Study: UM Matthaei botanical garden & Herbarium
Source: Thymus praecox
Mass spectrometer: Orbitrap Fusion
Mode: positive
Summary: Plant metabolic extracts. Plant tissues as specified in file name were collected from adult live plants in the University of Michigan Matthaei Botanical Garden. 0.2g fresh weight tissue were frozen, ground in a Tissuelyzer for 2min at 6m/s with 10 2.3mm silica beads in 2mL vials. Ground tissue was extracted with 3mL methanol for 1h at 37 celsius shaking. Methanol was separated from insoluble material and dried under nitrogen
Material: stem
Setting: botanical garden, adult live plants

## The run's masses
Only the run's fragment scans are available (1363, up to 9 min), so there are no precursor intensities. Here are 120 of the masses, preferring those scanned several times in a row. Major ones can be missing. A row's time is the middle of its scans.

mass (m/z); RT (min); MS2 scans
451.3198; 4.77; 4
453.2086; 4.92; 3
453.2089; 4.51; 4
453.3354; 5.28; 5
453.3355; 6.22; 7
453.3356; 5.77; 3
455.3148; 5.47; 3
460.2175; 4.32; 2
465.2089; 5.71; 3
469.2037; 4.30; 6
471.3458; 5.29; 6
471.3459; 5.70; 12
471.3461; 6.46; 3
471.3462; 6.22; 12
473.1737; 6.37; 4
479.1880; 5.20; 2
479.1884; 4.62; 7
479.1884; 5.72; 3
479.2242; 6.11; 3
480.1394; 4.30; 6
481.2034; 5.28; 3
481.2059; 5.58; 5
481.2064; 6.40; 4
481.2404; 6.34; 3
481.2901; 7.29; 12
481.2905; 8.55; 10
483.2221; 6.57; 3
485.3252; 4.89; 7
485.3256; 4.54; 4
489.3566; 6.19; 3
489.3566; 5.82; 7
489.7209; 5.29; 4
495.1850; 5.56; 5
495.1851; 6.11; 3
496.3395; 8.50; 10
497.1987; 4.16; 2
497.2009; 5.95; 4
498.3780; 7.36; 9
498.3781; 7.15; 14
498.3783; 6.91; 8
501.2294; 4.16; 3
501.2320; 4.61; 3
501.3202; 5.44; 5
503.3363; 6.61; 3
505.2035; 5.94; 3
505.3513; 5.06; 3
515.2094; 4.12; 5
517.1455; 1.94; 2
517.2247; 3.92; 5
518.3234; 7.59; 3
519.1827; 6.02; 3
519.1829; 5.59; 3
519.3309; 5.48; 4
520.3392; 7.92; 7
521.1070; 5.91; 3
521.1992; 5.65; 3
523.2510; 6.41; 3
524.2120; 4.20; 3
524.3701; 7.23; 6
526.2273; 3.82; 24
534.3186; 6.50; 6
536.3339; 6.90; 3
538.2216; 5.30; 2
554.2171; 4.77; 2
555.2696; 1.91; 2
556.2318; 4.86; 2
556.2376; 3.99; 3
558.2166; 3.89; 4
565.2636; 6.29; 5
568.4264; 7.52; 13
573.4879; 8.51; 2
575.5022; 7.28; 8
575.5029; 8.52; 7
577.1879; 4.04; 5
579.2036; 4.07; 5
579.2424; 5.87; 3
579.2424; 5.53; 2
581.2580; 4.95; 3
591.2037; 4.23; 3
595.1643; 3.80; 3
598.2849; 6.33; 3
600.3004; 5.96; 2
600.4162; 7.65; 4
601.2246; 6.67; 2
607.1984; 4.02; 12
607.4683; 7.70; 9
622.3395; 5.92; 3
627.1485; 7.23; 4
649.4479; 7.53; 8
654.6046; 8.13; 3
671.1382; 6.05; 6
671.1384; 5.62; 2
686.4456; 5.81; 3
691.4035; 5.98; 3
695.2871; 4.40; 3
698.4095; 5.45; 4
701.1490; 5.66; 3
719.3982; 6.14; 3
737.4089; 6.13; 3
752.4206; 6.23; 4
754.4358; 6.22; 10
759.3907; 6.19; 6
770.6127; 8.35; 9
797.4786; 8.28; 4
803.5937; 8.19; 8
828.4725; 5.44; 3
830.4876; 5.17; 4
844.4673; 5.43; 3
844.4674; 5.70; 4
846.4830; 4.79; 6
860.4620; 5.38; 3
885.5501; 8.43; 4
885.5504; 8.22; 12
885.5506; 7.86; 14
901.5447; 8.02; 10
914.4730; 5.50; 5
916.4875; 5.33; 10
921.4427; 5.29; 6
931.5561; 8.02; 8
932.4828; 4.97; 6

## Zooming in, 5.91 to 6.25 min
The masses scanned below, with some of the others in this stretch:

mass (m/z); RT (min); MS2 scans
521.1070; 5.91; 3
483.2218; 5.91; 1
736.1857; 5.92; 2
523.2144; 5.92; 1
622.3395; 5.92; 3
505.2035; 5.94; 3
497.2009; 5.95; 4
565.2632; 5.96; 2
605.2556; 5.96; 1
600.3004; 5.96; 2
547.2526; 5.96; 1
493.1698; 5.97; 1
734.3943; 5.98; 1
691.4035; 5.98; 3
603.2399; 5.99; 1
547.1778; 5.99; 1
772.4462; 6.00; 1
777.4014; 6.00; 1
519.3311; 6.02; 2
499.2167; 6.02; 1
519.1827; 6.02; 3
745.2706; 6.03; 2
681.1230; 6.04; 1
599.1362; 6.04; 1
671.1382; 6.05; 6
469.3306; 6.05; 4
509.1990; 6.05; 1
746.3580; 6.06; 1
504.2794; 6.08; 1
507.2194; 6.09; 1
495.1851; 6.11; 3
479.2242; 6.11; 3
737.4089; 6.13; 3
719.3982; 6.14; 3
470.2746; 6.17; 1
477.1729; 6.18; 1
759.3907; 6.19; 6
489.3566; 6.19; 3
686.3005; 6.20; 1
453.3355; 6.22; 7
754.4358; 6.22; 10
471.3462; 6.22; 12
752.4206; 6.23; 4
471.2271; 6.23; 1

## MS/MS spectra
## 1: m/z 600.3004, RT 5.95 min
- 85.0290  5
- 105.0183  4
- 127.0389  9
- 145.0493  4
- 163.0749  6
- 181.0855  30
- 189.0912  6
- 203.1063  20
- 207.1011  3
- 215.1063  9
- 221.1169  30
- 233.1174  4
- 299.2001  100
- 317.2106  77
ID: Ion C29H46NO12+, likely [M+NH4]+ of C29H42O12; structure open. Estimated probability 0.98.
Fragment ions: 85.0290 C4H5O2+ | 127.0389 C6H7O3+ | 163.0749 C10H11O2+ | 181.0855 C10H13O3+ | 189.0912 C12H13O2+ | 203.1063 C13H15O2+ | 215.1063 C14H15O2+ | 221.1169 C13H17O3+ | 299.2001 C20H27O2+ | 317.2106 C20H29O3+

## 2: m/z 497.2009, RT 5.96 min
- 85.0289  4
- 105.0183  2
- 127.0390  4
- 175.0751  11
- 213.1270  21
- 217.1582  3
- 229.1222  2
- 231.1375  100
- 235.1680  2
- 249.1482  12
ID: Composition C24H33O11+; not identified further. Estimated probability 0.99.
Fragment ions: 85.0289 C4H5O2+ | 127.0390 C6H7O3+ | 175.0751 C11H11O2+ | 213.1270 C15H17O+ | 231.1375 C15H19O2+ | 249.1482 C15H21O3+

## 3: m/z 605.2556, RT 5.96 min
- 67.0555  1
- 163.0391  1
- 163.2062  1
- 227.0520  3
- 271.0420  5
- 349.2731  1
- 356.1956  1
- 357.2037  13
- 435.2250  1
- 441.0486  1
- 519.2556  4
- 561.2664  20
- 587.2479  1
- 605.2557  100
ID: Elutes with scan 1, and the two masses fit one molecule, C29H42O12, as [M+NH4]+ there and [M+Na]+ here. So this ion is probably C29H42NaO12+.
Fragment ions: 163.0391 C9H7O3+ | 227.0520 C8H12NaO6+ | 271.0420 C9H12NaO8+ | 349.2731 C22H37O3+ | 519.2556 C26H40NaO9+ (C3H2O3 lost) | 561.2664 C28H42NaO10+ (CO2 lost) | 587.2479 C29H40NaO11+ (H2O lost) | 605.2557 precursor

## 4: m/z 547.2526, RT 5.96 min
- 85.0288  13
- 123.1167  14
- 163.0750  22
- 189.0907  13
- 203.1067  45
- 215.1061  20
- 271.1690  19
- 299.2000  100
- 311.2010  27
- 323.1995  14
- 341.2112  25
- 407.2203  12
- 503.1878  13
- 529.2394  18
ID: Tentative composition C29H39O10+. Estimated probability 0.64.
Fragment ions: 85.0288 C4H5O2+ | 123.1167 C9H15+ | 163.0750 C10H11O2+ | 189.0907 C12H13O2+ | 203.1067 C13H15O2+ | 215.1061 C14H15O2+ | 271.1690 C18H23O2+ | 299.2000 C20H27O2+ | 311.2010 C21H27O2+ | 323.1995 C22H27O2+ | 341.2112 C22H29O3+ | 407.2203 C26H31O4+ (C3H8O6 lost) | 503.1878 C26H31O10+ (C3H8 lost)

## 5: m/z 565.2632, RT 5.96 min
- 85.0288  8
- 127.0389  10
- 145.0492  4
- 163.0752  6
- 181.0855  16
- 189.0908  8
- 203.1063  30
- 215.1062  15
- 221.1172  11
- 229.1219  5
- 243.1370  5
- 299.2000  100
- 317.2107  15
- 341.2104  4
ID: Appears at about the same time as scan 1, and the two masses fit one molecule, C29H42O12, as [M+NH4]+ there and [M+H-H2O]+ here. That would make the ion C29H41O11+.
Fragment ions: 85.0288 C4H5O2+ | 127.0389 C6H7O3+ | 145.0492 C6H9O4+ | 163.0752 C10H11O2+ | 181.0855 C10H13O3+ | 189.0908 C12H13O2+ | 203.1063 C13H15O2+ | 215.1062 C14H15O2+ | 221.1172 C13H17O3+ | 229.1219 C15H17O2+ | 243.1370 C16H19O2+ | 299.2000 C20H27O2+ | 317.2107 C20H29O3+

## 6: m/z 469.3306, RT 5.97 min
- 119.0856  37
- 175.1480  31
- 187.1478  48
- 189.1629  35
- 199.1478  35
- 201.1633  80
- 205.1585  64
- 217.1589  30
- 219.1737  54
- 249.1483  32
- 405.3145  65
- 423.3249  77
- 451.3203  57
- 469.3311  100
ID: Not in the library, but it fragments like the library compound (C=C(C)C1CCC2(C(=O)O)CCC3(C)C(CCC4C5(C)CCC(=O)C(C)(C)C5C(O)CC43C)C12) offset by -2.0157 = -H2. Formula C30H44O4, [M+H]+. The link is tentative.
Fragment ions: 119.0856 C9H11+ | 175.1480 C13H19+ | 187.1478 C14H19+ | 189.1629 C14H21+ | 199.1478 C15H19+ | 201.1633 C15H21+ | 205.1585 C14H21O+ | 217.1589 C15H21O+ | 219.1737 C15H23O+ | 405.3145 C29H41O+ (CH2O2 + H2O lost) | 451.3203 C30H43O3+ (H2O lost) | 469.3311 precursor

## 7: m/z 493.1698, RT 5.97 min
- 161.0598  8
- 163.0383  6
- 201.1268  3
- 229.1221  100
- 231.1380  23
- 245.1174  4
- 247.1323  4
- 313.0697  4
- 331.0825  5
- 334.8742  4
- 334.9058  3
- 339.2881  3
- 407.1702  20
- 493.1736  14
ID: Composition C24H29O11+; not identified further. Estimated probability 0.93. Class: Prenol lipids.
Fragment ions: 161.0598 C10H9O2+ | 163.0383 C9H7O3+ | 229.1221 C15H17O2+ | 231.1380 C15H19O2+ | 247.1323 C15H19O3+ | 331.0825 C17H15O7+ (C7H14O4 lost) | 407.1702 C21H27O8+ (C3H2O3 lost) | 493.1736 precursor

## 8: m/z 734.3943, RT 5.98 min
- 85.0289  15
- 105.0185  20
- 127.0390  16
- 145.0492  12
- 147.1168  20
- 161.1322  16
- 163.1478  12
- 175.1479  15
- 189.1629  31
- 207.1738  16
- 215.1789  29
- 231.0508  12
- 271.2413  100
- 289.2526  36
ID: Ion C35H60NO15+, likely [M+NH4]+ of C35H56O15; structure open. Estimated probability 0.98.
Fragment ions: 85.0289 C4H5O2+ | 105.0185 C3H5O4+ | 127.0390 C6H7O3+ | 145.0492 C6H9O4+ | 147.1168 C11H15+ | 161.1322 C12H17+ | 163.1478 C12H19+ | 175.1479 C13H19+ | 189.1629 C14H21+ | 207.1738 C14H23O+ | 215.1789 C16H23+ | 231.0508 C9H11O7+ | 271.2413 C20H31+ | 289.2526 C20H33O+

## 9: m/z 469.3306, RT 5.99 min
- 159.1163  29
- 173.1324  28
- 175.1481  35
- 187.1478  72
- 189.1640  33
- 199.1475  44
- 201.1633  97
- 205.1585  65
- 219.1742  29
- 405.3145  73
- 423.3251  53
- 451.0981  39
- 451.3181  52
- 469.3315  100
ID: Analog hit: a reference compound | C=C(C)C1CCC2(C(=O)O)CCC3(C)C(CCC4C5(C)CCC(=O)C(C)(C)C5C(O)CC43C)C12 | [M+H]+ | delta -2.0157 | -H2. Formula C30H44O4, [M+H]+. The link is tentative.
Fragment ions: 159.1163 C12H15+ | 173.1324 C13H17+ | 175.1481 C13H19+ | 187.1478 C14H19+ | 189.1640 C14H21+ | 199.1475 C15H19+ | 201.1633 C15H21+ | 205.1585 C14H21O+ | 219.1742 C15H23O+ | 405.3145 C29H41O+ (CH2O2 + H2O lost) | 451.3181 C30H43O3+ (H2O lost) | 469.3315 precursor

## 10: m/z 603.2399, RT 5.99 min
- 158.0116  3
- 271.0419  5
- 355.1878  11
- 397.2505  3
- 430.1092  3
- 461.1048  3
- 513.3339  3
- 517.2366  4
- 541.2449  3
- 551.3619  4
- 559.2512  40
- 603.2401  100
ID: Ion C29H40NaO12+, likely [M+Na]+ of C29H40O12; structure open. Estimated probability 0.92.
Fragment ions: 271.0419 C9H12NaO8+ | 355.1878 C20H28NaO4+ | 461.1048 C20H22NaO11+ (C9H18O lost) | 559.2512 C28H40NaO10+ (CO2 lost) | 603.2401 precursor

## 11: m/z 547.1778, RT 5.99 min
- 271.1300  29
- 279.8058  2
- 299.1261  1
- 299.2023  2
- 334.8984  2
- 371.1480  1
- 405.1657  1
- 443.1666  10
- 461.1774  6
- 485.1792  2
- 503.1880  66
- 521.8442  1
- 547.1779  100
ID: Tentative composition C25H32NaO12+. Estimated probability 0.80.
Fragment ions: 271.1300 C15H20NaO3+ | 443.1666 C22H28NaO8+ (C3H4O4 lost) | 461.1774 C22H30NaO9+ (C3H2O3 lost) | 503.1880 C24H32NaO10+ (CO2 lost) | 547.1779 precursor

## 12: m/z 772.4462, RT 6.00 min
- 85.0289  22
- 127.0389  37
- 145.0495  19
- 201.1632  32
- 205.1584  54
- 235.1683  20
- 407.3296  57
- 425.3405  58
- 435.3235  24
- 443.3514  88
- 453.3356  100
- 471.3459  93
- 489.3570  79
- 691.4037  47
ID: Ion C39H66NO14+, likely [M+NH4]+ of C39H62O14; structure open. Estimated probability 0.81.
Fragment ions: 85.0289 C4H5O2+ | 127.0389 C6H7O3+ | 145.0495 C6H9O4+ | 201.1632 C15H21+ | 205.1584 C14H21O+ | 235.1683 C15H23O2+ | 407.3296 C29H43O+ | 425.3405 C29H45O2+ | 443.3514 C29H47O3+ | 453.3356 C30H45O3+ | 471.3459 C30H47O4+ | 489.3570 C30H49O5+ | 691.4037 C38H59O11+

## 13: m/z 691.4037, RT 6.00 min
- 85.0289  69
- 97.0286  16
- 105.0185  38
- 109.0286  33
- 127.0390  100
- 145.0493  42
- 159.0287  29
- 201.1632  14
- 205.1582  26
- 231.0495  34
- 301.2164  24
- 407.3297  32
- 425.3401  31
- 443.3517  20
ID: Tentative composition C38H59O11+. Estimated probability 0.63.
Fragment ions: 85.0289 C4H5O2+ | 97.0286 C5H5O2+ | 105.0185 C3H5O4+ | 109.0286 C6H5O2+ | 127.0390 C6H7O3+ | 145.0493 C6H9O4+ | 159.0287 C6H7O5+ | 201.1632 C15H21+ | 205.1582 C14H21O+ | 231.0495 C9H11O7+ | 301.2164 C20H29O2+ | 407.3297 C29H43O+ | 425.3401 C29H45O2+ | 443.3517 C29H47O3+

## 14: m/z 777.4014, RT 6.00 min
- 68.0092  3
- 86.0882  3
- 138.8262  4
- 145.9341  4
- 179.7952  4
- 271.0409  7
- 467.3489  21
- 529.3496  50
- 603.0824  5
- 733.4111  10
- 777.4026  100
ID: Appears at about the same time as scan 12, and the two masses fit one molecule, C39H62O14, as [M+NH4]+ there and [M+Na]+ here. So this ion is probably C39H62NaO14+.
Fragment ions: 271.0409 C9H12NaO8+ | 733.4111 C38H62NaO12+ (CO2 lost) | 777.4026 precursor

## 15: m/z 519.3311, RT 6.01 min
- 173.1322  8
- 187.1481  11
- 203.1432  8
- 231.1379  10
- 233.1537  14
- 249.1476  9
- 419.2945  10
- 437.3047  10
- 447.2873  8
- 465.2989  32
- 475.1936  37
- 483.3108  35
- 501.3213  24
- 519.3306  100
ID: Composition C30H47O7+; not identified further. Estimated probability 0.99.
Fragment ions: 173.1322 C13H17+ | 187.1481 C14H19+ | 203.1432 C14H19O+ | 231.1379 C15H19O2+ | 233.1537 C15H21O2+ | 249.1476 C15H21O3+ | 419.2945 C29H39O2+ | 437.3047 C29H41O3+ | 447.2873 C30H39O3+ | 465.2989 C30H41O4+ (3 H2O lost) | 483.3108 C30H43O5+ (2 H2O lost) | 501.3213 C30H45O6+ (H2O lost) | 519.3306 precursor

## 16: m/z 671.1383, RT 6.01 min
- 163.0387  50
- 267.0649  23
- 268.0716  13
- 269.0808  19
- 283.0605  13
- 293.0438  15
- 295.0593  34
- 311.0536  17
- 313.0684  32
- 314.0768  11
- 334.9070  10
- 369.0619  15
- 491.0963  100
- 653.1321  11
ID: Ion C35H27O14+, likely [M+H]+ of C35H26O14; structure open. Estimated probability 0.94.
Fragment ions: 163.0387 C9H7O3+ | 267.0649 C16H11O4+ | 268.0716 C16H12O4+• | 269.0808 C16H13O4+ | 283.0605 C16H11O5+ | 293.0438 C17H9O5+ | 295.0593 C17H11O5+ | 311.0536 C17H11O6+ | 314.0768 C17H14O6+• | 369.0619 C19H13O8+ | 491.0963 C26H19O10+ (C9H8O4 lost)

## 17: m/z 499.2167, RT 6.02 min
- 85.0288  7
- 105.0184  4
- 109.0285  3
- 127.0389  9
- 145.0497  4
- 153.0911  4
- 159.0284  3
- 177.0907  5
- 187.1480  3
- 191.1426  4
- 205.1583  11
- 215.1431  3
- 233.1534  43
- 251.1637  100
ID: Composition C24H35O11+; not identified further. Estimated probability 1.00.
Fragment ions: 85.0288 C4H5O2+ | 127.0389 C6H7O3+ | 145.0497 C6H9O4+ | 153.0911 C9H13O2+ | 177.0907 C11H13O2+ | 205.1583 C14H21O+ | 233.1534 C15H21O2+ | 251.1637 C15H23O3+

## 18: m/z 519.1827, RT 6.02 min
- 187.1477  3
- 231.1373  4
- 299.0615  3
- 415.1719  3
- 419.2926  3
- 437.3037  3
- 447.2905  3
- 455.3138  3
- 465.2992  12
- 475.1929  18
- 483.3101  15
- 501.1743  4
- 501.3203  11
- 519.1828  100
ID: Tentative composition C24H32NaO11+.

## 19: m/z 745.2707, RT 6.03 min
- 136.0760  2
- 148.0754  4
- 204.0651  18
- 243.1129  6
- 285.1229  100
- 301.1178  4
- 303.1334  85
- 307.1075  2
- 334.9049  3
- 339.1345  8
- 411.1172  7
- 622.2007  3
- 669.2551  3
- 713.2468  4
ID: Ion C38H41N4O12+, likely [M+H]+ of C38H40N4O12; structure open. Estimated probability 0.81. Class: Tetrapyrroles and derivatives.
Fragment ions: 148.0754 C9H10NO+ | 204.0651 C11H10NO3+ | 243.1129 C14H15N2O2+ | 285.1229 C16H17N2O3+ | 303.1334 C16H19N2O4+ | 339.1345 C19H19N2O4+ | 411.1172 C21H19N2O7+ | 713.2468 C37H37N4O11+ (CH4O lost)
Ranked candidates for C38H40N4O12 [M+H]+: COC(=O)C1C(=O)c2c([nH]c(Cc3[nH]c(C=O)c(C)c3CCOC(=O)CC(=O)O)c2C)C1c1[nH]c(C=C2NC(=O)C(C3CO3)=C2C)c(C)c1CCC(=O)O (in silico) (0.19) | none of these (0.81)

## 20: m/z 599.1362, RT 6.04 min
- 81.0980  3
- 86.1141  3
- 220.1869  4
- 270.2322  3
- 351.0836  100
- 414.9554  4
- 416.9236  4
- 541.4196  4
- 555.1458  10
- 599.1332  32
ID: Tentative composition C27H28NaO14+. Estimated probability 0.65.
Fragment ions: 351.0836 C18H16NaO6+ | 555.1458 C26H28NaO12+ (CO2 lost) | 599.1332 precursor

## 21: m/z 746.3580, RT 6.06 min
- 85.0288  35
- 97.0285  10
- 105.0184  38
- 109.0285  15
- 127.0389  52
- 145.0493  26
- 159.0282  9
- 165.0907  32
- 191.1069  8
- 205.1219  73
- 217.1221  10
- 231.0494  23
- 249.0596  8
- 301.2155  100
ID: Ion C35H56NO16+, likely [M+NH4]+ of C35H52O16; structure open. Estimated probability 0.99. Class: Prenol lipids.
Fragment ions: 85.0288 C4H5O2+ | 97.0285 C5H5O2+ | 105.0184 C3H5O4+ | 109.0285 C6H5O2+ | 127.0389 C6H7O3+ | 145.0493 C6H9O4+ | 159.0282 C6H7O5+ | 165.0907 C10H13O2+ | 191.1069 C12H15O2+ | 205.1219 C13H17O2+ | 217.1221 C14H17O2+ | 231.0494 C9H11O7+ | 249.0596 C9H13O8+ | 301.2155 C20H29O2+

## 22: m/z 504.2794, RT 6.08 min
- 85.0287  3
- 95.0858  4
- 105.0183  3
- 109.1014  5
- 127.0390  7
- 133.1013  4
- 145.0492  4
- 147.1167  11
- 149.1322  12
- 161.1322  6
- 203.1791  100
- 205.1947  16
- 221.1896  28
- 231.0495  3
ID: Ion C24H42NO10+, likely [M+NH4]+ of C24H38O10; structure open. Estimated probability 0.97. Class: Prenol lipids.
Fragment ions: 95.0858 C7H11+ | 109.1014 C8H13+ | 127.0390 C6H7O3+ | 133.1013 C10H13+ | 145.0492 C6H9O4+ | 147.1167 C11H15+ | 149.1322 C11H17+ | 161.1322 C12H17+ | 203.1791 C15H23+ | 205.1947 C15H25+ | 221.1896 C15H25O+

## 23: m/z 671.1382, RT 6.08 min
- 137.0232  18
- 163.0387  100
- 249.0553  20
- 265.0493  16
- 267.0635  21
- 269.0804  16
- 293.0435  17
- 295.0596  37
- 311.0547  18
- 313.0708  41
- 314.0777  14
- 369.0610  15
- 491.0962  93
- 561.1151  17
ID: Ion C35H27O14+, likely [M+H]+ of C35H26O14; structure open. Estimated probability 0.97.
Fragment ions: 137.0232 C7H5O3+ | 163.0387 C9H7O3+ | 249.0553 C16H9O3+ | 265.0493 C16H9O4+ | 267.0635 C16H11O4+ | 269.0804 C16H13O4+ | 293.0435 C17H9O5+ | 295.0596 C17H11O5+ | 311.0547 C17H11O6+ | 313.0708 C17H13O6+ | 314.0777 C17H14O6+• | 369.0610 C19H13O8+ | 491.0962 C26H19O10+ (C9H8O4 lost) | 561.1151 C33H21O9+ (C2H6O5 lost)

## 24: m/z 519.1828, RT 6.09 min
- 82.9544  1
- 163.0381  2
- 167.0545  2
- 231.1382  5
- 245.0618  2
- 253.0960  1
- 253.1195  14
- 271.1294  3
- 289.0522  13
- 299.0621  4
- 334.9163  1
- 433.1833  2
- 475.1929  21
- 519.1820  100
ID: Ion C24H32NaO11+, likely [M+Na]+ of C24H32O11; structure open. Estimated probability 0.94.
Fragment ions: 163.0381 C9H7O3+ | 167.0545 C5H11O6+ | 231.1382 C15H19O2+ | 245.0618 C8H14NaO7+ | 253.1195 C15H18NaO2+ | 271.1294 C15H20NaO3+ | 289.0522 C9H14NaO9+ | 433.1833 C21H30NaO8+ (C3H2O3 lost) | 475.1929 C23H32NaO9+ (CO2 lost) | 519.1820 precursor

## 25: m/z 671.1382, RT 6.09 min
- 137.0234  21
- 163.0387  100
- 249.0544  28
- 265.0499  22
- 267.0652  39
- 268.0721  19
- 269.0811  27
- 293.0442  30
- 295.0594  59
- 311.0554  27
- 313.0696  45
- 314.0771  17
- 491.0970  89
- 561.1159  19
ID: Ion C35H27O14+, likely [M+H]+ of C35H26O14; structure open. Estimated probability 0.96.
Fragment ions: 137.0234 C7H5O3+ | 163.0387 C9H7O3+ | 249.0544 C16H9O3+ | 265.0499 C16H9O4+ | 267.0652 C16H11O4+ | 268.0721 C16H12O4+• | 269.0811 C16H13O4+ | 293.0442 C17H9O5+ | 295.0594 C17H11O5+ | 311.0554 C17H11O6+ | 313.0696 C17H13O6+ | 314.0771 C17H14O6+• | 491.0970 C26H19O10+ (C9H8O4 lost) | 561.1159 C33H21O9+ (C2H6O5 lost)

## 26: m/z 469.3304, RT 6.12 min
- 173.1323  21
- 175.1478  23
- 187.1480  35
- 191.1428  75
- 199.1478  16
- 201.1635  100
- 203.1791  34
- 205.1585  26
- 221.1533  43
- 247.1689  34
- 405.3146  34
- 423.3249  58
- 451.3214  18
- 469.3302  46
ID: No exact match. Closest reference: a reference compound, C=C(C)C1CCC2(C(=O)O)CCC3(C)C(CCC4C5(C)CCC(=O)C(C)(C)C5C(O)CC43C)C12 ([M+H-H2O]+ 453.3363), shifted by +15.9949 (+O). That gives C30H45O4+. Treat the relationship as a lead only.
Fragment ions: 173.1323 C13H17+ | 175.1478 C13H19+ | 187.1480 C14H19+ | 191.1428 C13H19O+ | 201.1635 C15H21+ | 203.1791 C15H23+ | 205.1585 C14H21O+ | 221.1533 C14H21O2+ | 247.1689 C16H23O2+ | 423.3249 C29H43O2+ (CH2O2 lost) | 451.3214 C30H43O3+ (H2O lost) | 469.3302 precursor

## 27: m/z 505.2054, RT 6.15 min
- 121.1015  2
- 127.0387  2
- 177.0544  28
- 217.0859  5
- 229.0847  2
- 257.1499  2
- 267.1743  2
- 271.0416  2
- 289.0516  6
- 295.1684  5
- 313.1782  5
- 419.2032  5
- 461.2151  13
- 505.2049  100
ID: Ion C24H34NaO10+, likely [M+Na]+ of C24H34O10; structure open. This scan alone may not settle the call. Estimated probability 0.85.
Fragment ions: 121.1015 C9H13+ | 127.0387 C6H7O3+ | 177.0544 C10H9O3+ | 217.0859 C13H13O3+ | 229.0847 C14H13O3+ | 257.1499 C15H22NaO2+ | 267.1743 C19H23O+ | 271.0416 C9H12NaO8+ | 289.0516 C9H14NaO9+ | 295.1684 C20H23O2+ | 419.2032 C21H32NaO7+ (C3H2O3 lost) | 461.2151 C23H34NaO8+ (CO2 lost) | 505.2049 precursor

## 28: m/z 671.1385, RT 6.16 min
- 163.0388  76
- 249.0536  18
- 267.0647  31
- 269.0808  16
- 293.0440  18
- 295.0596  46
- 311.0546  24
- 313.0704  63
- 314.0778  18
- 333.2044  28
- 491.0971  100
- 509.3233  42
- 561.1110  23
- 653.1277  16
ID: Ion C35H27O14+, likely [M+H]+ of C35H26O14; structure open. Estimated probability 0.94.
Fragment ions: 163.0388 C9H7O3+ | 249.0536 C16H9O3+ | 267.0647 C16H11O4+ | 269.0808 C16H13O4+ | 293.0440 C17H9O5+ | 295.0596 C17H11O5+ | 311.0546 C17H11O6+ | 313.0704 C17H13O6+ | 314.0778 C17H14O6+• | 491.0971 C26H19O10+ (C9H8O4 lost) | 653.1277 C35H25O13+ (H2O lost)

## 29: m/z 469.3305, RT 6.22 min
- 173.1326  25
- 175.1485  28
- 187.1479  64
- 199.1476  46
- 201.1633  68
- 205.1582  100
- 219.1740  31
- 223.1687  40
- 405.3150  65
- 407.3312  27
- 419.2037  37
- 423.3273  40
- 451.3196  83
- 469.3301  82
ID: Composition C30H45O4+; not identified further. May be an in-source fragment. Estimated probability 1.00.
Fragment ions: 173.1326 C13H17+ | 175.1485 C13H19+ | 187.1479 C14H19+ | 199.1476 C15H19+ | 201.1633 C15H21+ | 205.1582 C14H21O+ | 219.1740 C15H23O+ | 223.1687 C14H23O2+ | 405.3150 C29H41O+ (CH2O2 + H2O lost) | 407.3312 C29H43O+ (CH2O3 lost) | 423.3273 C29H43O2+ (CH2O2 lost) | 451.3196 C30H43O3+ (H2O lost) | 469.3301 precursor

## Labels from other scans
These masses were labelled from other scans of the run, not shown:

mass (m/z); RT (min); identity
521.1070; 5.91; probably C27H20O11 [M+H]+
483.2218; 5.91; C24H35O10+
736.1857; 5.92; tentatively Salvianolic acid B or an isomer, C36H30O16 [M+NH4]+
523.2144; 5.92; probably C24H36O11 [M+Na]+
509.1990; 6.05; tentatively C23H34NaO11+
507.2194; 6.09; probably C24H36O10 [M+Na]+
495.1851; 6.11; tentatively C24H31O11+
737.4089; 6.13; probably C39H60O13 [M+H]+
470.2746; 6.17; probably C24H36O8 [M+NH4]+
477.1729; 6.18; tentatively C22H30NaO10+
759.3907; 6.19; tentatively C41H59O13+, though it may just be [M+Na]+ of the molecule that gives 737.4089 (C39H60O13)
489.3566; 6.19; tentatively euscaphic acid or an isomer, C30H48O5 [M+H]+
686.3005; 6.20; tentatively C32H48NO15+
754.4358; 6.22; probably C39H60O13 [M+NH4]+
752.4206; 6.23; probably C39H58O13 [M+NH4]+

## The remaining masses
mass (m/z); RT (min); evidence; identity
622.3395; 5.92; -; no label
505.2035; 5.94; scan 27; probably C24H34O10 [M+Na]+
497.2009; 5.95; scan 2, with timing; probably [M+H]+ of the molecule that gives 519.1827 (C24H32O11)
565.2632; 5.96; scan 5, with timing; probably [M+H-H2O]+ of the molecule that gives 600.3004 (C29H42O12)
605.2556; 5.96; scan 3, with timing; probably [M+Na]+ of the molecule that gives 600.3004 (C29H42O12)
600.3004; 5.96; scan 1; probably C29H42O12 [M+NH4]+
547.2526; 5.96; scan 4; tentatively C29H39O10+
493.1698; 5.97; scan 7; C24H29O11+
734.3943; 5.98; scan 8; probably C35H56O15 [M+NH4]+
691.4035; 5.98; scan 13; tentatively C38H59O11+
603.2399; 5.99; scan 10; probably C29H40O12 [M+Na]+
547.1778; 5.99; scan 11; tentatively C25H32NaO12+
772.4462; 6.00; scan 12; probably C39H62O14 [M+NH4]+
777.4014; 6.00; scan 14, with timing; probably [M+Na]+ of the molecule that gives 772.4462 (C39H62O14)
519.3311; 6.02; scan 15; C30H47O7+
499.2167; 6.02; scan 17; C24H35O11+
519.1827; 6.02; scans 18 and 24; probably C24H32O11 [M+Na]+
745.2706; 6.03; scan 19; probably C38H40N4O12 [M+H]+
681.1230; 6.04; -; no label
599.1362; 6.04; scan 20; tentatively C27H28NaO14+
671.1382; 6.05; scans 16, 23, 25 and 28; probably C35H26O14 [M+H]+
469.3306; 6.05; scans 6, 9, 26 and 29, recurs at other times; probably C30H44O4 [M+H]+ (perhaps background, or a peak's tail)
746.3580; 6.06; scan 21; probably C35H52O16 [M+NH4]+
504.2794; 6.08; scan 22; probably C24H38O10 [M+NH4]+
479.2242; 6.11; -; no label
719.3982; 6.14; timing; probably [M+H-H2O]+ of the molecule that gives 737.4089 (C39H60O13)
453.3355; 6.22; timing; probably [M+H-2H2O]+ of the molecule that gives 489.3566 (tentatively euscaphic acid or an isomer)
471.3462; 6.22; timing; probably [M+H-H2O]+ of the molecule that gives 489.3566 (tentatively euscaphic acid or an isomer)
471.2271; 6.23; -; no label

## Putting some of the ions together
- At 5.96 min, 3 masses probably come from one molecule, C29H42O12: 600.3004 [M+NH4]+, 605.2556 [M+Na]+ and 565.2632 [M+H-H2O]+.
- At 6.00 min, 2 masses probably come from one molecule, C39H62O14: 772.4462 [M+NH4]+ and 777.4014 [M+Na]+.
- At 6.02 min, 2 masses probably come from one molecule, C24H32O11: 519.1827 [M+Na]+ and 497.2009 [M+H]+.
- At 6.13 min, 2 masses probably come from one molecule, C39H60O13: 737.4089 [M+H]+ and 719.3982 [M+H-H2O]+.
- At 6.19 min, 3 masses probably come from one molecule, tentatively euscaphic acid or an isomer (C30H48O5): 489.3566 [M+H]+, 471.3462 [M+H-H2O]+ and 453.3355 [M+H-2H2O]+.